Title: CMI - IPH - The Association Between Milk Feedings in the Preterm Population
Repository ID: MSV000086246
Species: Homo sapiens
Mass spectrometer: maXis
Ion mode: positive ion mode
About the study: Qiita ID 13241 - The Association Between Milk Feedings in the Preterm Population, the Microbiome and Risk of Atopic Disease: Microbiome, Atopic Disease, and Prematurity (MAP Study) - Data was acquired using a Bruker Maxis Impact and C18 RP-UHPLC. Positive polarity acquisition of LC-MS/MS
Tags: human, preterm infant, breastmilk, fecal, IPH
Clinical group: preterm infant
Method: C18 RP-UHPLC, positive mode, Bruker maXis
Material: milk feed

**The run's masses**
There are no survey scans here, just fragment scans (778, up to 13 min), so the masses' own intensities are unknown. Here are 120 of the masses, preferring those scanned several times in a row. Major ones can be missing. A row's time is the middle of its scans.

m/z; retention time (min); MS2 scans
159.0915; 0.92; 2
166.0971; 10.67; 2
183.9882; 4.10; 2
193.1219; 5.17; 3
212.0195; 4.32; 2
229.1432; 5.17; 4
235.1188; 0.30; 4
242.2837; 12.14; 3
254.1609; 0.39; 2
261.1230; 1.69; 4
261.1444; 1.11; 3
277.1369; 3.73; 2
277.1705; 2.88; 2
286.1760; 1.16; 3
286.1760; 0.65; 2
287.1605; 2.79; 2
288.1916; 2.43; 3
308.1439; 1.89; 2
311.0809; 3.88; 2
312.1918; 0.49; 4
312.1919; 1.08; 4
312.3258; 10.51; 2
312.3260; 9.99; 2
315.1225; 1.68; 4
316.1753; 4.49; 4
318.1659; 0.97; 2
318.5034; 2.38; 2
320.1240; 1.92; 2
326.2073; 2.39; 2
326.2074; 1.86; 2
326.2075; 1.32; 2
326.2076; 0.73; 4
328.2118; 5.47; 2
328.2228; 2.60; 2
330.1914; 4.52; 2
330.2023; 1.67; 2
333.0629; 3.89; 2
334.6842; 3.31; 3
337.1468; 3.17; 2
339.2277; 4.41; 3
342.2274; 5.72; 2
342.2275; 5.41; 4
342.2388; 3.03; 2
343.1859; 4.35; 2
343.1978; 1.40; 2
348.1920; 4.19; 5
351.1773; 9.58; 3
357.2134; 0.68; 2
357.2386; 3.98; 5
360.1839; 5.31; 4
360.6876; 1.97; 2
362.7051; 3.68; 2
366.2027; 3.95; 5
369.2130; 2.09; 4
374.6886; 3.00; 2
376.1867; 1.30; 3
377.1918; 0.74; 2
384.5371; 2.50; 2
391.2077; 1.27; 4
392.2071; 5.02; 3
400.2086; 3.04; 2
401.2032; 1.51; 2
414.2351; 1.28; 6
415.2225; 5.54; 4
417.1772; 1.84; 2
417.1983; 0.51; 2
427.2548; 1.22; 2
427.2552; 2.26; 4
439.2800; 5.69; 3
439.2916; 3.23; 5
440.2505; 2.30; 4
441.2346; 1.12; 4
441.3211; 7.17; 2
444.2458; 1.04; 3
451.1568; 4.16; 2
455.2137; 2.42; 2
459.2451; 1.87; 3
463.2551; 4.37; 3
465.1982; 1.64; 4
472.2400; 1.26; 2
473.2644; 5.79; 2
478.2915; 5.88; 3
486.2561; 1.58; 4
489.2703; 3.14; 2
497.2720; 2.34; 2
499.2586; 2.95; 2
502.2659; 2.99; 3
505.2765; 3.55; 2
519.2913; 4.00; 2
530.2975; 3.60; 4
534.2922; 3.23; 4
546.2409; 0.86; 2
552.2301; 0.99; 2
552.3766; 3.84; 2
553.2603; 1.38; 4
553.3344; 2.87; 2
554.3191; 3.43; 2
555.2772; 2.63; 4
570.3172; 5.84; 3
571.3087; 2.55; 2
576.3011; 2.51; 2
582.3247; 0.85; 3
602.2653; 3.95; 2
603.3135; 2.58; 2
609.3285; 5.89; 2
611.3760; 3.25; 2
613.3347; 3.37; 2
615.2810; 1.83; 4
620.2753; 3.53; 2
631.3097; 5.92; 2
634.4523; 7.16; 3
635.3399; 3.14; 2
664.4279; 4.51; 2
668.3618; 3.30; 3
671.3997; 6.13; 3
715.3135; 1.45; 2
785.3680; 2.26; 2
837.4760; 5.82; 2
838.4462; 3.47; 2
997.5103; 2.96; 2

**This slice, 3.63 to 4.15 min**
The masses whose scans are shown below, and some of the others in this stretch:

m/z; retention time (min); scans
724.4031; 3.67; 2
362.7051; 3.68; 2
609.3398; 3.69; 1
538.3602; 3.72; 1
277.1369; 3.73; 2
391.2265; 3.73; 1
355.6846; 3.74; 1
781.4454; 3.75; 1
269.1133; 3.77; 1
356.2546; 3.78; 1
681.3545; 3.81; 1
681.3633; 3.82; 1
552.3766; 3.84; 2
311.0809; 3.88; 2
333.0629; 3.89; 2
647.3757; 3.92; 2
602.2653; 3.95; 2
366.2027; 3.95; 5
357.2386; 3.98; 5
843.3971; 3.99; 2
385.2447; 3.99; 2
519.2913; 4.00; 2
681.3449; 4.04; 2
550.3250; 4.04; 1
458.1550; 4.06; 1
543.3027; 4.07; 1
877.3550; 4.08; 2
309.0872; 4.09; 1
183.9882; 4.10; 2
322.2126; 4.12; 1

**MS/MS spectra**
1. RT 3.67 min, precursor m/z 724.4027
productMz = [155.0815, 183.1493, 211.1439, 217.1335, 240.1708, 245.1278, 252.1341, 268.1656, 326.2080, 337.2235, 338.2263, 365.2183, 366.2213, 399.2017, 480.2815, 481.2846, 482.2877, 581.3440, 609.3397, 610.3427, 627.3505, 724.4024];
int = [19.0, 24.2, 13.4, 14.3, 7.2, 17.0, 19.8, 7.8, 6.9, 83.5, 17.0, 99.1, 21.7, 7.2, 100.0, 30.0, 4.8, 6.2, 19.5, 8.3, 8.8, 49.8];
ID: Ion C37H54N7O8+, likely [M+H]+ of C37H53N7O8; structure open. Confidence 0.99.
Fragment ions: m/z 724.4024 precursor | m/z 627.3505 C32H47N6O7+ loss of C5H7NO | m/z 609.3397 C32H45N6O6+ | m/z 581.3440 C31H45N6O5+ | m/z 480.2815 C23H38N5O6+ | m/z 365.2183 C18H29N4O4+ | m/z 337.2235 C17H29N4O3+ | m/z 268.1656 C13H22N3O3+ | m/z 252.1341 C12H18N3O3+ | m/z 245.1278 C14H17N2O2+ | m/z 240.1708 C12H22N3O2+ | m/z 217.1335 C13H17N2O+ | m/z 211.1439 C11H19N2O2+ | m/z 183.1493 C10H19N2O+ | m/z 155.0815 C7H11N2O2+
Structure candidates for C37H53N7O8 [M+H]+, most likely first: CCC(C)C(NC(=O)C1CCCN1C(=O)CNC(=O)C1CCCN1C(=O)C(Cc1ccccc1)NC(=O)C1CCCN1)C(=O)N1CCCC1C(=O)O (in silico) (15%) | CC(C)CC(NC(=O)C1CCCN1C(=O)CNC(=O)C1CCCN1C(=O)C(Cc1ccccc1)NC(=O)C1CCCN1)C(=O)N1CCCC1C(=O)O (in silico) (3%) | none of these (82%)

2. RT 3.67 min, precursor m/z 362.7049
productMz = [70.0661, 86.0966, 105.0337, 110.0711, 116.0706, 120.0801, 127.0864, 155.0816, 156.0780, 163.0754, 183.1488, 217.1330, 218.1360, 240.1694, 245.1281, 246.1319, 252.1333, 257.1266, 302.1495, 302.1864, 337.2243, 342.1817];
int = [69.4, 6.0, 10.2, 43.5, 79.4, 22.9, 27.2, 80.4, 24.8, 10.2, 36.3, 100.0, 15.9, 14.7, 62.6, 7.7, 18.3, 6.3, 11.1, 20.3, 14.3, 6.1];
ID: Small ions: 155.0816 C7H11N2O2+, 127.0864 C6H11N2O+, 116.0706 C5H10NO2+, 110.0711 C5H8N3+, 86.0966 C5H12N+. No formula scored well. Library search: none.

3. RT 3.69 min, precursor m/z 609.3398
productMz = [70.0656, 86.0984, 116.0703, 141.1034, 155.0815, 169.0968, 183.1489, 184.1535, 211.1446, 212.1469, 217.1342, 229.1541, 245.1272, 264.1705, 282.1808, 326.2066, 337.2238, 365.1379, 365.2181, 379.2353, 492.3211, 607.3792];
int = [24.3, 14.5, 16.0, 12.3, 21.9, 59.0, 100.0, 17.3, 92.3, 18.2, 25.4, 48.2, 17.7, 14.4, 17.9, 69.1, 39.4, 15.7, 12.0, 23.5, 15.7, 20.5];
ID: Ion formula probably C32H45N6O6+. Confidence 0.55.
Fragment ions: m/z 492.3211 C30H42N3O3+ | m/z 365.2181 C18H29N4O4+ | m/z 365.1379 C22H21O5+ | m/z 337.2238 C17H29N4O3+ | m/z 326.2066 C16H28N3O4+ | m/z 282.1808 C14H24N3O3+ | m/z 264.1705 C14H22N3O2+ | m/z 245.1272 C12H15N5O+• | m/z 229.1541 C11H21N2O3+ | m/z 217.1342 C13H17N2O+ | m/z 211.1446 C11H19N2O2+ | m/z 183.1489 C10H19N2O+ | m/z 169.0968 C8H13N2O2+ | m/z 155.0815 C7H11N2O2+ | m/z 116.0703 C5H10NO2+ | m/z 70.0656 C4H8N+

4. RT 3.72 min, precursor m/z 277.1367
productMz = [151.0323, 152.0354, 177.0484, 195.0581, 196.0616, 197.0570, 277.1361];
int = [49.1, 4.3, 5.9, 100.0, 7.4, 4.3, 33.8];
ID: Ion C15H21N2OS+, likely [M+H]+ of C15H20N2OS; structure open. Confidence 0.74.
Fragment ions: m/z 277.1361 precursor | m/z 195.0581 C9H11N2OS+ loss of C6H10 | m/z 177.0484 C9H9N2S+ | m/z 151.0323 C7H7N2S+
Structure candidates for C15H20N2OS [M+H]+, most likely first: 2-(2-cyclohexylsulfanylbenzimidazol-1-yl)ethanol, OCCn1c(SC2CCCCC2)nc2ccccc21 (36%) | none of these (64%)

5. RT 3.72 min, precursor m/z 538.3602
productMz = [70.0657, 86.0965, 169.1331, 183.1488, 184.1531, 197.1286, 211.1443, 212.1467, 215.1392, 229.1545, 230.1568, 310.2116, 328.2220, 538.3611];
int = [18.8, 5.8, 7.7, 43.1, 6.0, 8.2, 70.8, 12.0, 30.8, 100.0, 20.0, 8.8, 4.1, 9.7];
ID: Ion C27H48N5O6+, likely [M+H]+ of C27H47N5O6; structure open. Confidence 0.98.
Fragment ions: m/z 538.3611 precursor | m/z 328.2220 C16H30N3O4+ | m/z 310.2116 C16H28N3O3+ | m/z 229.1545 C11H21N2O3+ | m/z 215.1392 C10H19N2O3+ | m/z 211.1443 C11H19N2O2+ | m/z 197.1286 C10H17N2O2+ | m/z 183.1488 C10H19N2O+ | m/z 169.1331 C9H17N2O+ | m/z 86.0965 C5H12N+ | m/z 70.0657 C4H8N+

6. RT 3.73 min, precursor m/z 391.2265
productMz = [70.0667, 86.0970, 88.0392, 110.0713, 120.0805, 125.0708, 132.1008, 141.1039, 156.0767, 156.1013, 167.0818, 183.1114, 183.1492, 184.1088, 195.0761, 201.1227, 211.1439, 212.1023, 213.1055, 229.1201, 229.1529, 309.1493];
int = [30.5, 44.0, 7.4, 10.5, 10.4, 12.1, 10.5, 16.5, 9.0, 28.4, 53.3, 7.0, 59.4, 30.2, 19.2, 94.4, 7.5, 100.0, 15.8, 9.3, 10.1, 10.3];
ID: Small ions: 167.0818 C8H11N2O2+, 156.0767 C6H10N3O2+, 125.0708 C6H9N2O+, 120.0805 C8H10N+, 110.0713 C5H8N3+, 88.0392 C3H6NO2+. No formula scored well. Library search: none.

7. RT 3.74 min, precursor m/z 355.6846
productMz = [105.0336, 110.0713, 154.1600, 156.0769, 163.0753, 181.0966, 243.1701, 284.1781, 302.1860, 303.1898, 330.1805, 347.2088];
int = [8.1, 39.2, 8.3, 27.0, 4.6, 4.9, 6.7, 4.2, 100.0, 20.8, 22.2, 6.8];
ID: Small ions: 110.0713 C5H8N3+. No formula scored well. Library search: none.

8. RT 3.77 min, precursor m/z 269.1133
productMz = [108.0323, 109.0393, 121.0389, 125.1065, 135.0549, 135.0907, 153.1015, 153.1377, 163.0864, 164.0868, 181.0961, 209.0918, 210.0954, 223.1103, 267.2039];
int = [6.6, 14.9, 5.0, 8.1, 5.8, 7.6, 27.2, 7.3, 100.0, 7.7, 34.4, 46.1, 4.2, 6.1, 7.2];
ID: Ion C12H17N2O5+, likely [M+H]+ of C12H16N2O5; structure open. Confidence 0.90.
Fragment ions: m/z 209.0918 C10H13N2O3+ loss of C2H4O2 | m/z 163.0864 C9H11N2O+ | m/z 153.1377 C9H17N2+ | m/z 153.1015 C8H13N2O+ | m/z 135.0907 C8H11N2+ | m/z 135.0549 C7H7N2O+ | m/z 125.1065 C7H13N2+ | m/z 121.0389 C6H5N2O+ | m/z 109.0393 C5H5N2O+

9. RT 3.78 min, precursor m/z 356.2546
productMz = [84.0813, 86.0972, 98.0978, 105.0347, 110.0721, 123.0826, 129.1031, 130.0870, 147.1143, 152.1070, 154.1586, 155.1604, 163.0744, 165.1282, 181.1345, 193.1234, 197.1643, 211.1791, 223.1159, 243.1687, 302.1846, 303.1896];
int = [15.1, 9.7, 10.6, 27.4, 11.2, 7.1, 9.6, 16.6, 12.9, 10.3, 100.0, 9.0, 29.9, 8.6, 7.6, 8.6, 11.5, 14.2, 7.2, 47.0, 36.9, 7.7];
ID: Ion C18H34N3O4+, likely [M+H]+ of C18H33N3O4; structure open. Confidence 0.75. Class: Carboxylic acids and derivatives. This scan alone may not settle the call.
Fragment ions: m/z 197.1643 C11H21N2O+ | m/z 181.1345 C10H17N2O+ | m/z 165.1282 C11H17O+ | m/z 163.0744 C10H11O2+ | m/z 154.1586 C10H20N+ | m/z 152.1070 C9H14NO+ | m/z 130.0870 C6H12NO2+ | m/z 129.1031 C6H13N2O+ | m/z 110.0721 C5H8N3+ | m/z 86.0972 C5H12N+ | m/z 84.0813 C5H10N+

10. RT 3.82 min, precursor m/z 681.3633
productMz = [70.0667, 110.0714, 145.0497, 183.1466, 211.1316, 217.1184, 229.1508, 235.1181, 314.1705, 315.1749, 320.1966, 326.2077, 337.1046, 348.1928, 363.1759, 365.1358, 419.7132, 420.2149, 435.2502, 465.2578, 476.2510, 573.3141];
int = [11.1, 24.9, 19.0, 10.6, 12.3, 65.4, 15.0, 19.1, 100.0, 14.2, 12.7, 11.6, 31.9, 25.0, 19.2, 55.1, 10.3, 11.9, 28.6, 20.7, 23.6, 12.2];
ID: Small ions: 145.0497 C6H9O4+, 110.0714 C5H8N3+. No formula scored well. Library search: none.

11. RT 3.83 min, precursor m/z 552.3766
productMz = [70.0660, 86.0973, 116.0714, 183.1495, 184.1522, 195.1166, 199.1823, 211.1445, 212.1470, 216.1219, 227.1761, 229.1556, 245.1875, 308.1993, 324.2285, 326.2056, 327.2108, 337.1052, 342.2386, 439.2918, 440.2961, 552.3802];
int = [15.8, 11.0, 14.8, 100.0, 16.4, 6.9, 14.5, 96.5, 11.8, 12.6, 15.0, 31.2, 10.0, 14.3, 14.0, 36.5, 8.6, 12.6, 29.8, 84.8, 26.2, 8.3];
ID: Ion C28H50N5O6+, likely [M+H]+ of C28H49N5O6; structure open. Confidence 0.93.
Fragment ions: m/z 552.3802 precursor | m/z 439.2918 C22H39N4O5+ | m/z 342.2386 C17H32N3O4+ | m/z 324.2285 C17H30N3O3+ | m/z 227.1761 C12H23N2O2+ | m/z 211.1445 C11H19N2O2+ | m/z 195.1166 C15H15+ | m/z 183.1495 C10H19N2O+ | m/z 116.0714 C5H10NO2+ | m/z 86.0973 C5H12N+ | m/z 70.0660 C4H8N+
Structure candidates for C28H49N5O6 [M+H]+, most likely first: CCC(C)C(N)C(=O)N1CCCC1C(=O)NC(C(=O)N1CCCC1C(=O)NC(C(=O)O)C(C)CC)C(C)CC (in silico) (9%) | CC(C)CC(N)C(=O)N1CCCC1C(=O)N1CCCC1C(=O)NC(CC(C)C)C(=O)NC(CC(C)C)C(=O)O (4%) | none of these (87%)

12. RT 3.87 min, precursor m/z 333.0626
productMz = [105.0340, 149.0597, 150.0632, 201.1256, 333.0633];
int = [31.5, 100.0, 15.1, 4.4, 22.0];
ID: Likely Sulfadimethoxine, COc1cc(NS(=O)(=O)c2ccc(N)cc2)nc(OC)n1 (C12H14N4O4S, [M+Na]+). Another ion of the same compound would help confirm this. Confidence 0.74.
Fragment ions: m/z 333.0633 precursor | m/z 149.0597 C9H9O2+ | m/z 105.0340 C7H5O+

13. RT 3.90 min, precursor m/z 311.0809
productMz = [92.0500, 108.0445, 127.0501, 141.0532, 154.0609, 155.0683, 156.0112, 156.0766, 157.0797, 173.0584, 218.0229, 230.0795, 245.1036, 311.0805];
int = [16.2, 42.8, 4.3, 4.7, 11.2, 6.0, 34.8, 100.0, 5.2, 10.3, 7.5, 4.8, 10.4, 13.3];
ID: Comes out with scan 12, and together they fit one molecule, C12H14N4O4S, as [M+Na]+ there and [M+H]+ here. Likely Sulfadimethoxine, COc1cc(NS(=O)(=O)c2ccc(N)cc2)nc(OC)n1 (C12H14N4O4S, [M+H]+). Confidence 0.79.
Fragment ions: m/z 311.0805 precursor | m/z 245.1036 C12H13N4O2+ loss of H2O2S | m/z 218.0229 C6H8N3O4S+ (*S(=O)(=O)Nc1cc(OC)nc(OC)n1) | m/z 173.0584 C9H7N3O+• | m/z 156.0766 C6H10N3O2+ (*Nc1cc(OC)nc(OC)n1) | m/z 156.0112 C6H6NO2S+ (*S(=O)(=O)c1ccc(N)cc1) | m/z 154.0609 C6H8N3O2+ (*Nc1cc(OC)nc(OC)n1) | m/z 127.0501 C5H7N2O2+ | m/z 108.0445 C6H6NO+ | m/z 92.0500 C6H6N+ (*c1ccc(N)cc1)
Structure candidates for C12H14N4O4S [M+H]+, most likely first: Sulfadimethoxine, COc1cc(NS(=O)(=O)c2ccc(N)cc2)nc(OC)n1 (79%) | sulphamoprine, COc1cc(OC)nc(NS(=O)(=O)c2ccc(N)cc2)n1 (9%) | Sulfadoxine, COc1ncnc(NS(=O)(=O)c2ccc(N)cc2)c1OC (5%) | none of these (7%)

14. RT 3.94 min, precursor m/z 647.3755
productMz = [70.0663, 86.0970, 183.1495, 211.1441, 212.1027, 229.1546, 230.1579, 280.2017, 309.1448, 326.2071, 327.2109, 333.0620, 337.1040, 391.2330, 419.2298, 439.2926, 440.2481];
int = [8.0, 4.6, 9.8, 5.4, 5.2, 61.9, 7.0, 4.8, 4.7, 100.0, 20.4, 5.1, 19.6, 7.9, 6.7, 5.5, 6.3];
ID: Ion C32H51N6O8+, likely [M+H]+ of C32H50N6O8; structure open. Confidence 0.98. Class: Polypeptides.
Fragment ions: m/z 333.0620 C17H9N4O4+ | m/z 326.2071 C16H28N3O4+ | m/z 280.2017 C15H26N3O2+ | m/z 229.1546 C11H21N2O3+ | m/z 212.1027 C9H14N3O3+ | m/z 211.1441 C11H19N2O2+ | m/z 183.1495 C10H19N2O+ | m/z 86.0970 C5H12N+

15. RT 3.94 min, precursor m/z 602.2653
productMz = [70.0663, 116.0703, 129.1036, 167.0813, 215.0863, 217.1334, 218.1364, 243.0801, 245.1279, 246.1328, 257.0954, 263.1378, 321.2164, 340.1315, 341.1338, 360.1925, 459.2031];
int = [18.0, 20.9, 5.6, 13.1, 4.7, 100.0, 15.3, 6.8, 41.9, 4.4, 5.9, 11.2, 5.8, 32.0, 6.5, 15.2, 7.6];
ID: Ion C29H40N5O7S+, likely [M+H]+ of C29H39N5O7S; structure open. Confidence 0.96.
Fragment ions: m/z 459.2031 C26H27N4O4+ | m/z 360.1925 C19H26N3O4+ | m/z 340.1315 C15H22N3O4S+ | m/z 321.2164 C18H29N2O3+ | m/z 263.1378 C12H17N5O2+• | m/z 245.1279 C14H17N2O2+ | m/z 217.1334 C13H17N2O+ | m/z 167.0813 C8H11N2O2+ | m/z 116.0703 C5H10NO2+
Structure candidates for C29H39N5O7S [M+H]+, most likely first: CSCCC(NC(=O)C1CCC(=O)N1)C(=O)N1CCCC1C(=O)NC(Cc1ccccc1)C(=O)N1CCCC1C(=O)O (in silico) (22%) | none of these (78%)

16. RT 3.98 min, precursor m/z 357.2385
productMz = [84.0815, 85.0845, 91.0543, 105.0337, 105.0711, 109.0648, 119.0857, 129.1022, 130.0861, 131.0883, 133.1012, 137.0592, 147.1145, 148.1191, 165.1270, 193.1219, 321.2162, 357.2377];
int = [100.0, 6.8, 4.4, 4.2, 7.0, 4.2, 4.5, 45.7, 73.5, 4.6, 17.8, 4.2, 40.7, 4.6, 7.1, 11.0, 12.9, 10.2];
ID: Ion C18H33N2O5+, likely [M+H]+ of C18H32N2O5; structure open. Confidence 0.97.
Fragment ions: m/z 357.2377 precursor | m/z 321.2162 C18H29N2O3+ loss of 2 H2O | m/z 193.1219 C12H17O2+ | m/z 165.1270 C11H17O+ | m/z 137.0592 C8H9O2+ | m/z 133.1012 C10H13+ | m/z 130.0861 C6H12NO2+ | m/z 129.1022 C6H13N2O+ | m/z 119.0857 C9H11+ | m/z 109.0648 C7H9O+ | m/z 105.0337 C7H5O+ | m/z 91.0543 C7H7+ | m/z 84.0815 C5H10N+

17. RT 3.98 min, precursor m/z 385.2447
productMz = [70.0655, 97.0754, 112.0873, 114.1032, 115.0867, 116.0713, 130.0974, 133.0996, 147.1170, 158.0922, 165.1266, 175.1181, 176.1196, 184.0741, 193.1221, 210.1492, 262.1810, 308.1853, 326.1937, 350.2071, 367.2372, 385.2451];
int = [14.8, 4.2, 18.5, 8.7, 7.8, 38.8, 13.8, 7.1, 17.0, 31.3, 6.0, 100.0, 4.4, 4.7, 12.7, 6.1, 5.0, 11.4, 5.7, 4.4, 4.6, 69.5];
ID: Ion C18H33N4O5+, likely [M+H]+ of C18H32N4O5; structure open. Confidence 0.98. Class: Carboxylic acids and derivatives.
Fragment ions: m/z 385.2451 precursor | m/z 350.2071 C18H28N3O4+ loss of H2O + NH3 | m/z 308.1853 C17H26NO4+ loss of CH7N3O | m/z 262.1810 C16H24NO2+ | m/z 210.1492 C12H20NO2+ | m/z 193.1221 C12H17O2+ | m/z 175.1181 C6H15N4O2+ | m/z 165.1266 C11H17O+ | m/z 158.0922 C6H12N3O2+ | m/z 147.1170 C11H15+ | m/z 130.0974 C5H12N3O+ | m/z 116.0713 C5H10NO2+ | m/z 115.0867 C5H11N2O+ | m/z 114.1032 C5H12N3+ | m/z 112.0873 C5H10N3+ | m/z 97.0754 C5H9N2+ | m/z 70.0655 C4H8N+

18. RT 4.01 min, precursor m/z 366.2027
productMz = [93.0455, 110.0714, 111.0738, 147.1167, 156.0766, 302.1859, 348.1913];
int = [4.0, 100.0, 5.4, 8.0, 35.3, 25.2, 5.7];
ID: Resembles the [M+H]+ spectrum of a known compound (CCCCCCCCCC(=O)N=C(Cc1c[nH]cn1)C(=O)O, m/z 308.1969); the precursor differs by +C2H2O2. Ion C18H28N3O5+, neutral C18H27N3O5. The scaffold is a hypothesis.
Fragment ions: m/z 348.1913 C18H26N3O4+ loss of H2O | m/z 156.0766 C6H10N3O2+ | m/z 110.0714 C5H8N3+ | m/z 93.0455 C5H5N2+

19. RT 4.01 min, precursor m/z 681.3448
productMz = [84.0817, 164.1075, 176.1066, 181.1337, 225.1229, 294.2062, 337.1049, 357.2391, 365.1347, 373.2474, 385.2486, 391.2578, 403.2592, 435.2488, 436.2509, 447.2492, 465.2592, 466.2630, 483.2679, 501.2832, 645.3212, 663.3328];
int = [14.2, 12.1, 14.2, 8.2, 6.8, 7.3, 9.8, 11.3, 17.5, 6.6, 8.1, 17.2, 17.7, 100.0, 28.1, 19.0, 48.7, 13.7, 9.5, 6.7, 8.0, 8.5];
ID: Mass differences fit C12H20O10 to 357.2391. Small ions: 164.1075 C10H14NO+. No formula scored well. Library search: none.

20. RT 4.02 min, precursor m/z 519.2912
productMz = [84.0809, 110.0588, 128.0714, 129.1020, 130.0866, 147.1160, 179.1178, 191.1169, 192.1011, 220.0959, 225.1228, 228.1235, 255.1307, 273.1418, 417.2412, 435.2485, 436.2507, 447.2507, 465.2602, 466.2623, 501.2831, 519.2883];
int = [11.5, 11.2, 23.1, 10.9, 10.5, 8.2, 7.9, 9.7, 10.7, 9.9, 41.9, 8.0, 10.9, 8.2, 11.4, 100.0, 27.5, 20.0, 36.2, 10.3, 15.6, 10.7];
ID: Ion C24H43N2O10+, likely [M+H]+ of C24H42N2O10; structure open. Confidence 0.78.
Fragment ions: m/z 519.2883 precursor | m/z 465.2602 C24H37N2O7+ loss of 3 H2O | m/z 435.2485 C23H35N2O6+ | m/z 228.1235 C11H18NO4+ | m/z 225.1228 C11H17N2O3+ | m/z 220.0959 C12H14NO3+ | m/z 192.1011 C11H14NO2+ | m/z 191.1169 C11H15N2O+ | m/z 179.1178 C10H15N2O+ | m/z 147.1160 C11H15+ | m/z 130.0866 C6H12NO2+ | m/z 129.1020 C6H13N2O+ | m/z 128.0714 C6H10NO2+ | m/z 84.0809 C5H10N+

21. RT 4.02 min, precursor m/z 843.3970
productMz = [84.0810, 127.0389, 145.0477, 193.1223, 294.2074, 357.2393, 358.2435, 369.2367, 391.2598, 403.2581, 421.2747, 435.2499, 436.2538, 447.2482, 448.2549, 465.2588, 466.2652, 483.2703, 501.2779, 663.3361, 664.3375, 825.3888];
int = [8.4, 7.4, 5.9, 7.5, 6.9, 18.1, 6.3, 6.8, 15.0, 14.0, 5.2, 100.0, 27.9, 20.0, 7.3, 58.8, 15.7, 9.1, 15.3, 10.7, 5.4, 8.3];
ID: Small ions: 127.0389 C6H7O3+, 84.0810 C5H10N+. No formula scored well. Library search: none.

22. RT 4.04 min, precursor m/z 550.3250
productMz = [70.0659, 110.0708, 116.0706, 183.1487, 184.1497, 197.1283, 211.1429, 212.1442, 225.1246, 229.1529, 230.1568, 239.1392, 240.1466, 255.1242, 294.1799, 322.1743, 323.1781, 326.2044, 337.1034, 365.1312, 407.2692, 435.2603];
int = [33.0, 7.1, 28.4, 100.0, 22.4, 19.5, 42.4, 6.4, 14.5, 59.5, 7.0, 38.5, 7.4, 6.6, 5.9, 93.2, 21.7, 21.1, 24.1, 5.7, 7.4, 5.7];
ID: Small ions: 116.0706 C5H10NO2+, 110.0708 C5H8N3+. No formula scored well. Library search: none.

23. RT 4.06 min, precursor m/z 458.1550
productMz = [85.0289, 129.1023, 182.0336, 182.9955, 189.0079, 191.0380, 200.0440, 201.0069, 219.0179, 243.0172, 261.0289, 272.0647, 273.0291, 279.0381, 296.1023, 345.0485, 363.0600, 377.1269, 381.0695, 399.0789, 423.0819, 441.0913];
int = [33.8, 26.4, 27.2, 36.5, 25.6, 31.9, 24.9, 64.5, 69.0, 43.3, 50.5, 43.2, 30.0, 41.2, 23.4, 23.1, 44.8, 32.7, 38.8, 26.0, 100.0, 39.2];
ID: Mass differences fit C6H10O5 to 296.1023. Small ions: 129.1023 C6H13N2O+, 85.0289 C4H5O2+. No formula scored well. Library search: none.

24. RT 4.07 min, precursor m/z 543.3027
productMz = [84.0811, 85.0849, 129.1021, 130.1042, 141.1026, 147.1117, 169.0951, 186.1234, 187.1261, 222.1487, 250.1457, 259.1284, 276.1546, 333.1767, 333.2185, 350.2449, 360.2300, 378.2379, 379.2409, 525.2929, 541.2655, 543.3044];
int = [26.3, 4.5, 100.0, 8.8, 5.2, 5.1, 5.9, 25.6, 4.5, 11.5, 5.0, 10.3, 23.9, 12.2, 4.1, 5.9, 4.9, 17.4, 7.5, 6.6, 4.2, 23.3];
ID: Small ions: 141.1026 C7H13N2O+, 129.1021 C6H13N2O+, 84.0811 C5H10N+. No formula scored well. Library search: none.

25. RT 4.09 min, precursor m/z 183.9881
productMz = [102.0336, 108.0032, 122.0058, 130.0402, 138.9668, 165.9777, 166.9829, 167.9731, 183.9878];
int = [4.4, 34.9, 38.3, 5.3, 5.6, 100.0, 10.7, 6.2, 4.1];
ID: [M+H]+ of C7H5NOS2; best candidate, uncertain: 2-hydroxysulfanyl-1,3-benzothiazole, OSc1nc2ccccc2s1. Confidence 0.60.
Fragment ions: m/z 183.9878 precursor | m/z 165.9777 C7H4NS2+ loss of H2O | m/z 122.0058 C6H4NS+ loss of CH2OS | m/z 108.0032 C6H4S+• | m/z 102.0336 C7H4N+ loss of H2OS2
Structure candidates for C7H5NOS2 [M+H]+, most likely first: 2-hydroxysulfanyl-1,3-benzothiazole, OSc1nc2ccccc2s1 (60%) | none of these (40%)

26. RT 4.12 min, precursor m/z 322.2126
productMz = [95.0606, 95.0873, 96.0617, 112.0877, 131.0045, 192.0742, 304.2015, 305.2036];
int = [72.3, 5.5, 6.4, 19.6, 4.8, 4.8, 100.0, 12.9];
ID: Ion C17H28N3O3+, likely [M+H]+ of C17H27N3O3; structure open. Confidence 0.84.
Fragment ions: m/z 304.2015 C17H26N3O2+ loss of H2O | m/z 112.0877 C5H10N3+ | m/z 95.0606 C5H7N2+

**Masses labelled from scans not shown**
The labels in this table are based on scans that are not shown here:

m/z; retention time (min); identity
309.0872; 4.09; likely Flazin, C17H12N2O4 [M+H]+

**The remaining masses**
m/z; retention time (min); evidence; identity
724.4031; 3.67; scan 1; probably C37H53N7O8 [M+H]+
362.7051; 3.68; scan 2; no label
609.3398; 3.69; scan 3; tentatively C32H45N6O6+
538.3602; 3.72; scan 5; probably C27H47N5O6 [M+H]+
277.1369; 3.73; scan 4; probably C15H20N2OS [M+H]+
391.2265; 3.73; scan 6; no label
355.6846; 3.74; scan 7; no label
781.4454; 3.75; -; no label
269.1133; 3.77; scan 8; probably C12H16N2O5 [M+H]+
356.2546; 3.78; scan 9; probably C18H33N3O4 [M+H]+
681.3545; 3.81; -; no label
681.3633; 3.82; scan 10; no label
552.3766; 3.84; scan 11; probably C28H49N5O6 [M+H]+
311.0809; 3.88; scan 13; likely Sulfadimethoxine, C12H14N4O4S [M+H]+, often an added standard
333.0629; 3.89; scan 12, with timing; probably [M+Na]+ of the molecule that gives 311.0809 (likely Sulfadimethoxine), often an added standard
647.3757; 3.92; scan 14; probably C32H50N6O8 [M+H]+
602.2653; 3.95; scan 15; probably C29H39N5O7S [M+H]+
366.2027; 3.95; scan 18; probably C18H27N3O5 [M+H]+
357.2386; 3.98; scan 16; probably C18H32N2O5 [M+H]+
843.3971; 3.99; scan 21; no label
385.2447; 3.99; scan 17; probably C18H32N4O5 [M+H]+
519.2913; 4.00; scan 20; probably C24H42N2O10 [M+H]+
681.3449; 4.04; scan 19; no label
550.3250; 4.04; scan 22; no label
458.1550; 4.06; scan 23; no label
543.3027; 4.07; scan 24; no label
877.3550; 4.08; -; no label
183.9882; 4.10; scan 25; tentatively 2-hydroxysulfanyl-1,3-benzothiazole, C7H5NOS2 [M+H]+, usually a lab contaminant
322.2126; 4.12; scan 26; probably C17H27N3O3 [M+H]+

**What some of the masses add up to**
- At 3.88 min, 2 masses probably come from one molecule, likely Sulfadimethoxine (C12H14N4O4S), often an added standard: 311.0809 [M+H]+ and 333.0629 [M+Na]+.